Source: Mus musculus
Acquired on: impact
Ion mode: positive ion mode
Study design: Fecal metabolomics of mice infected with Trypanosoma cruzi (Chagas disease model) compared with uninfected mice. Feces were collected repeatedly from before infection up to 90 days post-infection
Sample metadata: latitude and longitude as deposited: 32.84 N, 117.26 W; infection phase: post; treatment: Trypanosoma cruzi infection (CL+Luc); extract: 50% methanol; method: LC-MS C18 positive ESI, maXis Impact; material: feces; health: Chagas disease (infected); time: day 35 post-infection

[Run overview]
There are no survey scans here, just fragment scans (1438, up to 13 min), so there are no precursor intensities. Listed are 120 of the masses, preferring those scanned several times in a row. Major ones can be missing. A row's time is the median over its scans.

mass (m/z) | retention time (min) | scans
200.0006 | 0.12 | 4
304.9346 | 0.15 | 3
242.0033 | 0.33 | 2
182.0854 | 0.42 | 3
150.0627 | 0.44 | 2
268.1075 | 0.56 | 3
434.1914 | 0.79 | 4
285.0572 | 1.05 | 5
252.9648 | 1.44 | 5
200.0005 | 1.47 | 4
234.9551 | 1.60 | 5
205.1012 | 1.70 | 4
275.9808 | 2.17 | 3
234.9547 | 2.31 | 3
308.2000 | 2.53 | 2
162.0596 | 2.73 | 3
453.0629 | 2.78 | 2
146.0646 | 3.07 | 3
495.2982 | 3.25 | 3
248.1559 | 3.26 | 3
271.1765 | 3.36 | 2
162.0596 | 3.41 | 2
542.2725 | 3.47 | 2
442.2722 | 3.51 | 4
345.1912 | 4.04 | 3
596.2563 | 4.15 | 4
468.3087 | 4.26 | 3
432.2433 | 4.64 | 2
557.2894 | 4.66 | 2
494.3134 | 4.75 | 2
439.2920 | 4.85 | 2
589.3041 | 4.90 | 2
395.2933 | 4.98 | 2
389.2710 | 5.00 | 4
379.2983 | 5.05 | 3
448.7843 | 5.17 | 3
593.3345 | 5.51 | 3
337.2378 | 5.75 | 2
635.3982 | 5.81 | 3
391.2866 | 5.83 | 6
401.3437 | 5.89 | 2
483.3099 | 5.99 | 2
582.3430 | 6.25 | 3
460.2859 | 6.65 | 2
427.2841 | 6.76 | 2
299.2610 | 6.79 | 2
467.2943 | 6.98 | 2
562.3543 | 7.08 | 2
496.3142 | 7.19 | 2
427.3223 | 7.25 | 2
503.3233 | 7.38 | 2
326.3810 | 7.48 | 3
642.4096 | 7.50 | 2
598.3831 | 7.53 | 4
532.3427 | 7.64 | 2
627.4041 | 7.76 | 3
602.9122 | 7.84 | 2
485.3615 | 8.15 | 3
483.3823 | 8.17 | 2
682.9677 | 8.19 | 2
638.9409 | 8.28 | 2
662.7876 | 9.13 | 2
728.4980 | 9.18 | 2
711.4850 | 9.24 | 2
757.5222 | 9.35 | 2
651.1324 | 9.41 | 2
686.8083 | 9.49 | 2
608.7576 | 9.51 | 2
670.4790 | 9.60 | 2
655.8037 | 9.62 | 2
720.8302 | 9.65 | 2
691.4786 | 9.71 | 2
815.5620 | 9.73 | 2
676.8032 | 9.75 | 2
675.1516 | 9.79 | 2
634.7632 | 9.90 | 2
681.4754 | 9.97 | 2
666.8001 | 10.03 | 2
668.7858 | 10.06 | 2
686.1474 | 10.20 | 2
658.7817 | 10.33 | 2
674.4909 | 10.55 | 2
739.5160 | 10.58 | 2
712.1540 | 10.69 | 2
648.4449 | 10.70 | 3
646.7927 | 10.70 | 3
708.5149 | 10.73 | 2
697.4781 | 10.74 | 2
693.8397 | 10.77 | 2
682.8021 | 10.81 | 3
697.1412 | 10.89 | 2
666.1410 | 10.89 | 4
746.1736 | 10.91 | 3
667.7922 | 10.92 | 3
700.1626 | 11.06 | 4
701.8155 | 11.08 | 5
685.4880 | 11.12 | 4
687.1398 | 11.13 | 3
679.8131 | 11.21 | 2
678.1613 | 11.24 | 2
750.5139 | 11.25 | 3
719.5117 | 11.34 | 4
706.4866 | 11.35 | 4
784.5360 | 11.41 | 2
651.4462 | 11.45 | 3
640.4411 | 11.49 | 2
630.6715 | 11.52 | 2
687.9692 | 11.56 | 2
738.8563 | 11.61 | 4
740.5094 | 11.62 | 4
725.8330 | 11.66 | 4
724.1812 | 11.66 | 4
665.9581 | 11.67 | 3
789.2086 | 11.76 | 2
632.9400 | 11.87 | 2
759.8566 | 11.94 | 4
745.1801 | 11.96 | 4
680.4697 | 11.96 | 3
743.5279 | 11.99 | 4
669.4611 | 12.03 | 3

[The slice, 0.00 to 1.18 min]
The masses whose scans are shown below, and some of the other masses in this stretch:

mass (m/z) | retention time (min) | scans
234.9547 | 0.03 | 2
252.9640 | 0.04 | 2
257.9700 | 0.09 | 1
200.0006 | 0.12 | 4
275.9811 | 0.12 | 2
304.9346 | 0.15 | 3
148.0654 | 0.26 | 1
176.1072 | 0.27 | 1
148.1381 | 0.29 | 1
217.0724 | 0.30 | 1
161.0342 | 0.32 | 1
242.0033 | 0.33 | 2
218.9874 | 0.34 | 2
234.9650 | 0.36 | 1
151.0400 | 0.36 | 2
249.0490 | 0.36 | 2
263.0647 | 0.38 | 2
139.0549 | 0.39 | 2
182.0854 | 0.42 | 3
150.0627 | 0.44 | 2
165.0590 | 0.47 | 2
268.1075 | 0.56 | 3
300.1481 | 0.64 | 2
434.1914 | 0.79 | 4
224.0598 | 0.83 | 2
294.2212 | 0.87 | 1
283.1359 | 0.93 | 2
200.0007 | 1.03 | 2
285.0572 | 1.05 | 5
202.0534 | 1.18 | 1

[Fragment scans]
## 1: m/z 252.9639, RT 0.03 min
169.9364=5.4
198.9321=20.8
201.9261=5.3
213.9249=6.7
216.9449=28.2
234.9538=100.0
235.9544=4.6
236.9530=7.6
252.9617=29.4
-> Reads as inorganic or metal-containing ion.

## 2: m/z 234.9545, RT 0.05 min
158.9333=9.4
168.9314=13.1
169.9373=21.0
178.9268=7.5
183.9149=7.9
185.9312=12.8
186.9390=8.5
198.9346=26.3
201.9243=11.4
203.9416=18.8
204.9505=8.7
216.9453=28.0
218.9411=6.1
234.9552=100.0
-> Reads as inorganic or metal-containing ion.

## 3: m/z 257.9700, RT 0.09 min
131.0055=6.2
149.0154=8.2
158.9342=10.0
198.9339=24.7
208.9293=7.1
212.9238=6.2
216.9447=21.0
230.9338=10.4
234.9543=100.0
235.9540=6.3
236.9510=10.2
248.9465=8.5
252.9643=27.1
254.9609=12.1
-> Reads as inorganic or metal-containing ion.

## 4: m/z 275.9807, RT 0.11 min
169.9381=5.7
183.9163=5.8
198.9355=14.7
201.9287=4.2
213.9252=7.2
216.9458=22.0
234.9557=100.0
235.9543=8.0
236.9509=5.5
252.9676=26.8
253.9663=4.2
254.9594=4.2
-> Reads as inorganic or metal-containing ion.

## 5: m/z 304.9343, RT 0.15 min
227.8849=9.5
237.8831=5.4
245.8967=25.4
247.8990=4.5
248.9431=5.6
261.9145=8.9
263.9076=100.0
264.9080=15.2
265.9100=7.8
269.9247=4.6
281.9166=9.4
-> Reads as inorganic or metal-containing ion.

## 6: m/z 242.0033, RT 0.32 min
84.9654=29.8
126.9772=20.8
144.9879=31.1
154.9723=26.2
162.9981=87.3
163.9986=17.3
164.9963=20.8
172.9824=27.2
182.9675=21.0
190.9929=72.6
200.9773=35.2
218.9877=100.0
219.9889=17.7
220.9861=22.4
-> Reads as inorganic or metal-containing ion.

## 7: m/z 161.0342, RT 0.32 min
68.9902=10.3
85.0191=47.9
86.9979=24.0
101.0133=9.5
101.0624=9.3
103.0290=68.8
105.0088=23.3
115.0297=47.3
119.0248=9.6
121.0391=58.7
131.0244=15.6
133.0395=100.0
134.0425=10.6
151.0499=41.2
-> Losses from the precursor: CO to 133.0395, CH2O to 131.0244, CH2O2 to 115.0297. Candidate ion formulas, none certain: C8H5N2O2+, score 0.80. If right, neutral C8H4N2O2, [M+H]+. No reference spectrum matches.

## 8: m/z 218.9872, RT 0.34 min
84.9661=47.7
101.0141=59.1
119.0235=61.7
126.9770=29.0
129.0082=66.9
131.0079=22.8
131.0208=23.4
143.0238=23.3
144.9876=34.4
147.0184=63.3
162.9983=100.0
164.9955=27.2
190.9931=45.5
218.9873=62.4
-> Losses from the precursor: CO to 190.9931, C2H2O3 to 144.9876. No formula scored well. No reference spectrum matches.

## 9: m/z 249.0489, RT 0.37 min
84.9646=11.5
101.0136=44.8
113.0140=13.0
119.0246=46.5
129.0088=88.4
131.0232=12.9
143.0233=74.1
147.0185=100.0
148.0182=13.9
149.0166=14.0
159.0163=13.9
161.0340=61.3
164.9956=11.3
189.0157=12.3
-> Reads as calcium adduct ion (CaC11H14N2Cl+).

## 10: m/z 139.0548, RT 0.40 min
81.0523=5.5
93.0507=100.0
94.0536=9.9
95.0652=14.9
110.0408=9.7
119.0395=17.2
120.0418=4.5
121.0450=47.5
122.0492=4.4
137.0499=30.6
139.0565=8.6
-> Losses from the precursor: H2O to 121.0450, CO2 to 95.0652. No formula scored well. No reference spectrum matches.

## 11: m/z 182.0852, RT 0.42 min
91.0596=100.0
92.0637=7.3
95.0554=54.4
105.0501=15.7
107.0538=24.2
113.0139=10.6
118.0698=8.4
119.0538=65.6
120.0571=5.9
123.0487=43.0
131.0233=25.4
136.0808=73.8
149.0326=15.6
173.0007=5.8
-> Losses from the precursor: CH2O2 to 136.0808, C2H5NO2 to 107.0538. Candidate ion formulas, none certain: C6H16NO3S+, score 0.74. If right, neutral C6H15NO3S, [M+H]+. If C6H16NO3S+: fragment formulas: 136.0808 C5H14NOS+, 123.0487 C4H11O2S+, 119.0538 C5H11OS+, 118.0698 C5H12NS+, 107.0538 C4H11OS+, 91.0596 C4H11S+. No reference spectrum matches.

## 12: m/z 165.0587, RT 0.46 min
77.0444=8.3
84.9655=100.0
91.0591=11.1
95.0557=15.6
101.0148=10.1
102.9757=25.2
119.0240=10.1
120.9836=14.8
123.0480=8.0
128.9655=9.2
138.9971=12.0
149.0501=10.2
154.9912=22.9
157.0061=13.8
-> Reads as inorganic or metal-containing ion. A better scan would help confirm this.

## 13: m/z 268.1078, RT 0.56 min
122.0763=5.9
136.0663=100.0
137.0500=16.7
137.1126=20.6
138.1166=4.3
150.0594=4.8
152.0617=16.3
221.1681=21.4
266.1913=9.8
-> Best ion formula, uncertain: C10H14N5O4+. A better scan would help confirm this. Some main peaks are unassigned, so the spectrum may be mixed.

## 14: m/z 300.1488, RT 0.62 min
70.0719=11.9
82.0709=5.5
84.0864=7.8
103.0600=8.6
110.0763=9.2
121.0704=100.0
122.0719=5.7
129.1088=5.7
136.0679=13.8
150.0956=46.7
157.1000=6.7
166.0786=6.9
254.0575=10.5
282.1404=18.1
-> Losses from the precursor: H2O to 282.1404. No formula scored well. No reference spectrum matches.

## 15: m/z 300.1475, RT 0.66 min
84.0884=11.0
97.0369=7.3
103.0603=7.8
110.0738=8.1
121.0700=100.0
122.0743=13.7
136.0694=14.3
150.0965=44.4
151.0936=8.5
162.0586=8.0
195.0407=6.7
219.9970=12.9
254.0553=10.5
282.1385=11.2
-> Best ion formula, uncertain: C14H22NO6+. A better scan would help confirm this.

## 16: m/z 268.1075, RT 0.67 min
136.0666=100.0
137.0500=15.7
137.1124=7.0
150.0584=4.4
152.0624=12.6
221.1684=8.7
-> Best ion formula, uncertain: C10H14N5O4+. A better scan would help confirm this. Some main peaks are unassigned, so the spectrum may be mixed.

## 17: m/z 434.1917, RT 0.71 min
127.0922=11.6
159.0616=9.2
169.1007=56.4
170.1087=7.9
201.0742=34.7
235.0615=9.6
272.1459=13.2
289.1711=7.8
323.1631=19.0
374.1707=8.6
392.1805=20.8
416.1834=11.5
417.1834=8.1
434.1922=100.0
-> C17H32N5O4S2+; most likely C17H31N5O4S2 as [M+H]+. No structure assigned. A better scan would help confirm this.
Annotated peaks:
  m/z 434.1922 precursor
  m/z 416.1834 C17H30N5O3S2+ (H2O lost)
  m/z 392.1805 C15H30N5O3S2+ (C2H2O lost)
  m/z 374.1707 C15H28N5O2S2+ (C2H4O2 lost)
  m/z 289.1711 C12H25N4O2S+ (C5H7NO2S lost)
  m/z 201.0742 C13H13S+
  m/z 169.1007 C13H13+

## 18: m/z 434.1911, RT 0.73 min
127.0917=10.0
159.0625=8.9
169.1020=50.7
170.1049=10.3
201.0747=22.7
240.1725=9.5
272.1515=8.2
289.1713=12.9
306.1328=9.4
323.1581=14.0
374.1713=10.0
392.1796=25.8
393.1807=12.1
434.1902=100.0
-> C17H32N5O4S2+; most likely C17H31N5O4S2 as [M+H]+. No structure assigned. A better scan would help confirm this.
Annotated peaks:
  m/z 434.1902 precursor
  m/z 392.1796 C15H30N5O3S2+ (C2H2O lost)
  m/z 374.1713 C15H28N5O2S2+ (C2H4O2 lost)
  m/z 306.1328 C12H24N3O2S2+ (C5H8N2O2 lost)
  m/z 289.1713 C12H25N4O2S+ (C5H7NO2S lost)
  m/z 240.1725 C12H22N3O2+ (C5H10N2O2S2 lost)
  m/z 201.0747 C13H13S+
  m/z 169.1020 C13H13+

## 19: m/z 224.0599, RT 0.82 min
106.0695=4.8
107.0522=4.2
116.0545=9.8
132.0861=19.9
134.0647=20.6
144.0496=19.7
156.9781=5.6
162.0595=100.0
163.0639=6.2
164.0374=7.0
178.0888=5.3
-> Best ion formula, uncertain: C7H14NO5S+. Another ion of the same compound would help confirm this.
Annotated peaks:
  m/z 164.0374 C5H10NO3S+ (C2H4O2 lost)
  m/z 162.0595 C6H12NO2S+ (CH2O3 lost)
  m/z 144.0496 C6H10NOS+ (CH4O4 lost)
  m/z 134.0647 C5H12NOS+ (C2H2O4 lost)
  m/z 116.0545 C5H10NS+ (C2H4O5 lost)
  m/z 107.0522 C4H11OS+ (C3H3NO4 lost)
  m/z 106.0695 C4H12NS+ (C3H2O5 lost)

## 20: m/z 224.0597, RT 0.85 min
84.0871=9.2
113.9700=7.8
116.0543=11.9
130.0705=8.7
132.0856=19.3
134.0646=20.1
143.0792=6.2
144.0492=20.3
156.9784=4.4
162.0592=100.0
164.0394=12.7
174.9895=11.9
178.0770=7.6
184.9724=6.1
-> Best ion formula, uncertain: C7H14NO5S+. Another ion of the same compound would help confirm this.
Annotated peaks:
  m/z 164.0394 C5H10NO3S+ (C2H4O2 lost)
  m/z 162.0592 C6H12NO2S+ (CH2O3 lost)
  m/z 144.0492 C6H10NOS+ (CH4O4 lost)
  m/z 134.0646 C5H12NOS+ (C2H2O4 lost)
  m/z 116.0543 C5H10NS+ (C2H4O5 lost)

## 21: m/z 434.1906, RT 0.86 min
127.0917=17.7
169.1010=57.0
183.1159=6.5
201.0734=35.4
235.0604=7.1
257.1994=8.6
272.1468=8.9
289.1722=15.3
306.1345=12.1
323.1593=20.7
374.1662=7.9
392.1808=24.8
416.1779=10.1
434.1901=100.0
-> C17H32N5O4S2+; most likely C17H31N5O4S2 as [M+H]+. No structure assigned.
Annotated peaks:
  m/z 434.1901 precursor
  m/z 416.1779 C17H30N5O3S2+ (H2O lost)
  m/z 392.1808 C15H30N5O3S2+ (C2H2O lost)
  m/z 323.1593 C12H27N4O2S2+ (C5H5NO2 lost)
  m/z 306.1345 C12H24N3O2S2+ (C5H8N2O2 lost)
  m/z 289.1722 C12H25N4O2S+ (C5H7NO2S lost)
  m/z 257.1994 C12H25N4O2+ (C5H7NO2S2 lost)
  m/z 201.0734 C13H13S+
  m/z 169.1010 C13H13+

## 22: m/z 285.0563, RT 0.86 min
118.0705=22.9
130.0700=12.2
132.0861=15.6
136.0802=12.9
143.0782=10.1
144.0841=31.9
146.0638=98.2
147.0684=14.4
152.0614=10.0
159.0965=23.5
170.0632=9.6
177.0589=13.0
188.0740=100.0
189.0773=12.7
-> The ion is C11H13N2O5S+. Some main peaks are unassigned, so the spectrum may be mixed.

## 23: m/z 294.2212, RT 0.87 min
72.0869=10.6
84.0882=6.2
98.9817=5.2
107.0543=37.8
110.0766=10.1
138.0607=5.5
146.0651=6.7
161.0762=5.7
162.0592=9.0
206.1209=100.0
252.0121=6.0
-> Best ion formula, uncertain: C16H28N3O2+. A better scan would help confirm this. Some main peaks are unassigned, so the spectrum may be mixed.

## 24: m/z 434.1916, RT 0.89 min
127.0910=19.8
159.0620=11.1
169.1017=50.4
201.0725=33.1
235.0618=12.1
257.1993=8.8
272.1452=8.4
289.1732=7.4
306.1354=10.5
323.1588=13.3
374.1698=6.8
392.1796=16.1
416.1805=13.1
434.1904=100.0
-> C17H32N5O4S2+; most likely C17H31N5O4S2 as [M+H]+. No structure assigned. A better scan would help confirm this.
Annotated peaks:
  m/z 434.1904 precursor
  m/z 416.1805 C17H30N5O3S2+ (H2O lost)
  m/z 392.1796 C15H30N5O3S2+ (C2H2O lost)
  m/z 374.1698 C15H28N5O2S2+ (C2H4O2 lost)
  m/z 323.1588 C12H27N4O2S2+ (C5H5NO2 lost)
  m/z 289.1732 C12H25N4O2S+ (C5H7NO2S lost)
  m/z 272.1452 C12H22N3O2S+ (C5H10N2O2S lost)
  m/z 257.1993 C12H25N4O2+ (C5H7NO2S2 lost)
  m/z 169.1017 C13H13+

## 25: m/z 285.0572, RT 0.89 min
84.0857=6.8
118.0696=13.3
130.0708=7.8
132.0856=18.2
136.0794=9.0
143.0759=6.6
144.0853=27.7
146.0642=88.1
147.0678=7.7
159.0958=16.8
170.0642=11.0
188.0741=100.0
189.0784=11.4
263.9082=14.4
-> The ion is C11H13N2O5S+. Some main peaks are unassigned, so the spectrum may be mixed.

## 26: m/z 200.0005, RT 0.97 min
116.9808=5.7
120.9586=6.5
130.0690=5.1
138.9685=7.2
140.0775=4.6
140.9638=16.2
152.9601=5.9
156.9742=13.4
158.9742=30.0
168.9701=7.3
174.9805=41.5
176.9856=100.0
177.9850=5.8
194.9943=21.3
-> Reads as inorganic or metal-containing ion.

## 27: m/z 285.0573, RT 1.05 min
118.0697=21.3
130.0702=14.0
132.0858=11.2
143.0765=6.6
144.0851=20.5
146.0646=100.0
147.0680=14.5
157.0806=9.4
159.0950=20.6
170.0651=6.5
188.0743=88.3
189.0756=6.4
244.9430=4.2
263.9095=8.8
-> The ion is C11H13N2O5S+.

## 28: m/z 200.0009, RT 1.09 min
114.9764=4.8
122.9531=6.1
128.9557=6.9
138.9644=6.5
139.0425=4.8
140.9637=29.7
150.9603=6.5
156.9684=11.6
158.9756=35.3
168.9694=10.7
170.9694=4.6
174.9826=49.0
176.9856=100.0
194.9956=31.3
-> Reads as inorganic or metal-containing ion.

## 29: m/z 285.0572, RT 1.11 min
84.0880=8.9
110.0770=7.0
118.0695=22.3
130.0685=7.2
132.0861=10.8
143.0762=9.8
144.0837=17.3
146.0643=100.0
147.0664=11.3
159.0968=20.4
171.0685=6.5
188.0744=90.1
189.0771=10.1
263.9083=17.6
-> The ion is C11H13N2O5S+. Some main peaks are unassigned, so the spectrum may be mixed.

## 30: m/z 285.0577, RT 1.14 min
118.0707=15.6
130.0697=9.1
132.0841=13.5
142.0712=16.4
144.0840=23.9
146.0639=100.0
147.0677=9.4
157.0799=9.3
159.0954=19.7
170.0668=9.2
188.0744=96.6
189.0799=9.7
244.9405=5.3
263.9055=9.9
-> The ion is C11H13N2O5S+. Some main peaks are unassigned, so the spectrum may be mixed.

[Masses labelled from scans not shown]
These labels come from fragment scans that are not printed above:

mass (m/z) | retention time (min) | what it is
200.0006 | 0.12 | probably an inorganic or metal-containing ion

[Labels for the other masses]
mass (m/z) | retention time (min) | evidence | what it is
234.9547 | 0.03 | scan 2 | probably an inorganic or metal-containing ion
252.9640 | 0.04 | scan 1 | probably an inorganic or metal-containing ion
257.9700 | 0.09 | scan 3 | probably an inorganic or metal-containing ion
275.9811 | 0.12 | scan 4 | probably an inorganic or metal-containing ion
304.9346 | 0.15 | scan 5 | probably an inorganic or metal-containing ion
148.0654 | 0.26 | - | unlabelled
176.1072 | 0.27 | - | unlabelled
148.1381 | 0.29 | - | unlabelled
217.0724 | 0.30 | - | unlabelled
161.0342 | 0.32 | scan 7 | unlabelled
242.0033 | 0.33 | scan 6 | probably an inorganic or metal-containing ion
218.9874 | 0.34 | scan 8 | unlabelled
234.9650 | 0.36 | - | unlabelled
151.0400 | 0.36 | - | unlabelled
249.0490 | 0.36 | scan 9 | probably a calcium adduct ion
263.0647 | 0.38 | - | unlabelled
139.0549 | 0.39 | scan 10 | unlabelled
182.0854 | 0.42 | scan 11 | unlabelled
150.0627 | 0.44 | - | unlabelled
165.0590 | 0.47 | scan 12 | probably an inorganic or metal-containing ion
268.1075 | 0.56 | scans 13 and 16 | tentatively C10H14N5O4+ (the spectrum may be mixed)
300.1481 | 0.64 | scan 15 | tentatively C14H22NO6+
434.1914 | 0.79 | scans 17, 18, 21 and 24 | probably C17H31N5O4S2 [M+H]+
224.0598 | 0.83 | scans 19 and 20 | tentatively C7H14NO5S+
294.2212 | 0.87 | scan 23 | tentatively C16H28N3O2+ (the spectrum may be mixed)
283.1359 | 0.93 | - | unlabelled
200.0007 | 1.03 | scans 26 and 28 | probably an inorganic or metal-containing ion
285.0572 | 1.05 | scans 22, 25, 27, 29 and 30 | probably C11H13N2O5S+ (the spectrum may be mixed)
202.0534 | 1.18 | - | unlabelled